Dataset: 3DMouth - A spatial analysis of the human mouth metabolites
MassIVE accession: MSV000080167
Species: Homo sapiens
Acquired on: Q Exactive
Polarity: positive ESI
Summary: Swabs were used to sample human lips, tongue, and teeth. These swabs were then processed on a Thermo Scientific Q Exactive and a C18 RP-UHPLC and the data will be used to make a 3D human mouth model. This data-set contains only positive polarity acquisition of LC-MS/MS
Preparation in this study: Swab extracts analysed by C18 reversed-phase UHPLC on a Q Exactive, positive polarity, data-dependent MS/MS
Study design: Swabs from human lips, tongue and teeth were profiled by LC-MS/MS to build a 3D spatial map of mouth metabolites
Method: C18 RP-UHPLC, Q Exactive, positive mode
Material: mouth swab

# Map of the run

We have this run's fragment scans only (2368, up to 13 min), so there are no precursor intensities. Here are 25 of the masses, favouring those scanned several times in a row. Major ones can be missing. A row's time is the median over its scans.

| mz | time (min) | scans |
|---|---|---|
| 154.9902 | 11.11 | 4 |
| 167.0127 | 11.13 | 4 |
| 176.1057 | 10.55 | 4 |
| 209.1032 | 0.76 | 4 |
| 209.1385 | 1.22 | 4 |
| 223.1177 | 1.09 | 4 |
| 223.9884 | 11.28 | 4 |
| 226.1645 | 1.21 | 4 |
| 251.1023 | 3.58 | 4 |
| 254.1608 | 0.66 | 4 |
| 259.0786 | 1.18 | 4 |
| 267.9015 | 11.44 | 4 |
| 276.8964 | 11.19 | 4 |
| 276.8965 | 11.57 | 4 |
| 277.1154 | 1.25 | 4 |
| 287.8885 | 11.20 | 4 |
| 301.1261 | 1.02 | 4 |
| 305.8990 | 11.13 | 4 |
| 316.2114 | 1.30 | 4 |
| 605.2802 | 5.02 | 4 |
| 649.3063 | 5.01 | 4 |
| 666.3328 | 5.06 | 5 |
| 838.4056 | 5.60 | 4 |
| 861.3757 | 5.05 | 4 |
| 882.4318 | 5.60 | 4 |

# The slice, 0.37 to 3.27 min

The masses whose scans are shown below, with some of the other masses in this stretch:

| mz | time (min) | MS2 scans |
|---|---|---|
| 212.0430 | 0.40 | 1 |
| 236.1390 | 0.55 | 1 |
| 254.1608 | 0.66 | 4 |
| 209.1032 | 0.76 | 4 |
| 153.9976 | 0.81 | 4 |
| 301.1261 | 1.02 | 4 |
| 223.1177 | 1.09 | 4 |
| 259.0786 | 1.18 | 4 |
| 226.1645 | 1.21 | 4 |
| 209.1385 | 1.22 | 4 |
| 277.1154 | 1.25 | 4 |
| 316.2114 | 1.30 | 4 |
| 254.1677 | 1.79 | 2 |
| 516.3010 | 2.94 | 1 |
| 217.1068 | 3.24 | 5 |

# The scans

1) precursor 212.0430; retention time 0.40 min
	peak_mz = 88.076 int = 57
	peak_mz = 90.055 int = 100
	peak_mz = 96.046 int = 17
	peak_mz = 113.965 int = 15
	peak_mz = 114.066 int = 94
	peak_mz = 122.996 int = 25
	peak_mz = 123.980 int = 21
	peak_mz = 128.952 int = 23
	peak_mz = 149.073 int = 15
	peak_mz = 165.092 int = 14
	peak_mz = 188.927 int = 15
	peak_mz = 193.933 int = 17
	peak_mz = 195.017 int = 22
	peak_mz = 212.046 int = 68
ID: [M+H]+ of C4H10N3O5P; best candidate, uncertain: Phosphocreatine, CN(CC(=O)O)C(=N)NP(=O)(O)O. Class: Carboxylic acids and derivatives.
Candidates for C4H10N3O5P [M+H]+, with the chance of each: Phosphocreatine, CN(CC(=O)O)C(=N)NP(=O)(O)O: 0.62 | 3-[[amino-(phosphonoamino)methylidene]amino]propanoic acid, NC(=NCCC(=O)O)NP(=O)(O)O: 0.04 | not listed: 0.34
Fragment ions: 88.076 C4H10NO+ | 90.055 C3H8NO2+ | 114.066 C4H8N3O+ (H3PO4 lost) | 123.980 CH3NO4P+ (C3H8N2O lost) | 195.017 C4H8N2O5P+ (NH3 lost) | 212.046 C4H11N3O5P+ (precursor)

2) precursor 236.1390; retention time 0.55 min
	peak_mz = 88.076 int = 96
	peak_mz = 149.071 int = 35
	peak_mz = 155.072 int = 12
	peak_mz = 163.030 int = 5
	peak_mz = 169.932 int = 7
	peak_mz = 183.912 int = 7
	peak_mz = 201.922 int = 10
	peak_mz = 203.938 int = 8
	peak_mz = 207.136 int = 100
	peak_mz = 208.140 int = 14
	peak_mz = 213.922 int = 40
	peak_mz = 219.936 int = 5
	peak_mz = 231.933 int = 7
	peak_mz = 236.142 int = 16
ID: Likely formula C12H17N3O2 ([M+H]+, ion C12H18N3O2+). This scan alone may not settle the call.
Candidates for C12H17N3O2 [M+H]+, with the chance of each: N-(3-amino-4-methylphenyl)morpholine-4-carboxamide, Cc1ccc(NC(=O)N2CCOCC2)cc1N: 0.21 | N-(5-amino-2-methylphenyl)morpholine-4-carboxamide, Cc1ccc(N)cc1NC(=O)N1CCOCC1: 0.04 | not listed: 0.75
Fragment ions: 88.076 C4H10NO+ | 149.071 C8H9N2O+ (C4H9NO lost) | 236.142 C12H18N3O2+ (precursor)

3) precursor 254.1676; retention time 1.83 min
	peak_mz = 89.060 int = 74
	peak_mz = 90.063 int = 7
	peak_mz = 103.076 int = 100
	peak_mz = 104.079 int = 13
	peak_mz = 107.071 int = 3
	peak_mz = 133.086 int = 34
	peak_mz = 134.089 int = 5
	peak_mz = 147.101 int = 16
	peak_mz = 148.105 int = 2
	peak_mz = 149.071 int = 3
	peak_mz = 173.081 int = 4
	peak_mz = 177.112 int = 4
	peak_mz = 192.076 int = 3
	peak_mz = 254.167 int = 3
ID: Likely formula C11H24O6 ([M+H]+, ion C11H25O6+). The selected precursor is its M+1 isotope peak.

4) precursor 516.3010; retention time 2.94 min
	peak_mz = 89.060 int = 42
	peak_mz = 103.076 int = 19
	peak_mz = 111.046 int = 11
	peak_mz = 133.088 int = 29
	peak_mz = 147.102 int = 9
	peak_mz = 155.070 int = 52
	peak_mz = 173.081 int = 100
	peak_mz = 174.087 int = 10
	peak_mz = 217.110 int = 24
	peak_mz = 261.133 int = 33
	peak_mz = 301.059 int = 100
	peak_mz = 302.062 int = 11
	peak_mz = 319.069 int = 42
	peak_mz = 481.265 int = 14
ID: Best ion formula, uncertain: C22H46NO12+. This scan alone may not settle the call.
Fragment ions: 89.060 C4H9O2+ | 103.076 C5H11O2+ | 111.046 C6H7O2+ | 147.102 C7H15O3+ | 173.081 C8H13O4+ | 261.133 C12H21O6+ | 481.265 C22H41O11+ (H2O + NH3 lost)

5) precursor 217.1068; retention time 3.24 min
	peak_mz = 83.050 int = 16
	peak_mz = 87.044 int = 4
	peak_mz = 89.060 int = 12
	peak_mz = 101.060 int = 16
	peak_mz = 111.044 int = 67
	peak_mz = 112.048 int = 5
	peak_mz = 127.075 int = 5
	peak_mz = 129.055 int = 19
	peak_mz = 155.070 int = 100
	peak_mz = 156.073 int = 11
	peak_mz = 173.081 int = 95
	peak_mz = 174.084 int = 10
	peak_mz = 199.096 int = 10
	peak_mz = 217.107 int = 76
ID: Tentatively Lactone G (AA-DEG), O=C1CCCCC(=O)OCCOCCO1 or a related isomer (C10H16O5, [M+H]+).
Candidates for C10H16O5 [M+H]+, with the chance of each: Lactone G (AA-DEG), O=C1CCCCC(=O)OCCOCCO1: 0.31 | not listed: 0.69
Fragment ions: 83.050 C5H7O+ | 89.060 C4H9O2+ | 101.060 C5H9O2+ | 111.044 C6H7O2+ | 127.075 C7H11O2+ (C3H6O3 lost) | 129.055 C6H9O3+ (C4H8O2 lost) | 173.081 C8H13O4+ (C2H4O lost) | 199.096 C10H15O4+ (H2O lost) | 217.107 C10H17O5+ (precursor)

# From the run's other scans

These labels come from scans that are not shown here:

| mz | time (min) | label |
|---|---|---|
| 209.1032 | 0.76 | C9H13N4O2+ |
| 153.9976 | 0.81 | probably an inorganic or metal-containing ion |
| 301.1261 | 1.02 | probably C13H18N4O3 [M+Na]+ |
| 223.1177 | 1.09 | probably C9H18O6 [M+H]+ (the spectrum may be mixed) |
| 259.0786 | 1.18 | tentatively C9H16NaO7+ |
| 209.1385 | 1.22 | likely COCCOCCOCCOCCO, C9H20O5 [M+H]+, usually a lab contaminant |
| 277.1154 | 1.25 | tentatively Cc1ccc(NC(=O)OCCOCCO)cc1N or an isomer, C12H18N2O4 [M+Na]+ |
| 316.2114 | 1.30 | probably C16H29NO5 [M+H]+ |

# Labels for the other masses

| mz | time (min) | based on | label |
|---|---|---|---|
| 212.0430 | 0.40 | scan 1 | tentatively Phosphocreatine, C4H10N3O5P [M+H]+ |
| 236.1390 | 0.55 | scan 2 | probably C12H17N3O2 [M+H]+ |
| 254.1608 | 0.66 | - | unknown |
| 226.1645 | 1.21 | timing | probably [M+NH4]+ of the molecule that gives 209.1385 (likely COCCOCCOCCOCCO), usually a lab contaminant |
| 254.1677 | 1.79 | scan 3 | perhaps an isotope peak of C11H25O6+ |
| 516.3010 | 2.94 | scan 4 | tentatively C22H46NO12+ |
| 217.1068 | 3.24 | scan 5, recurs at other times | tentatively Lactone G (AA-DEG) or an isomer, C10H16O5 [M+H]+, usually a lab contaminant (perhaps background, or a peak's tail) |

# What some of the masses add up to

- At 1.22 min, 2 masses probably come from one molecule, likely COCCOCCOCCOCCO (C9H20O5), usually a lab contaminant: 209.1385 [M+H]+ and 226.1645 [M+NH4]+.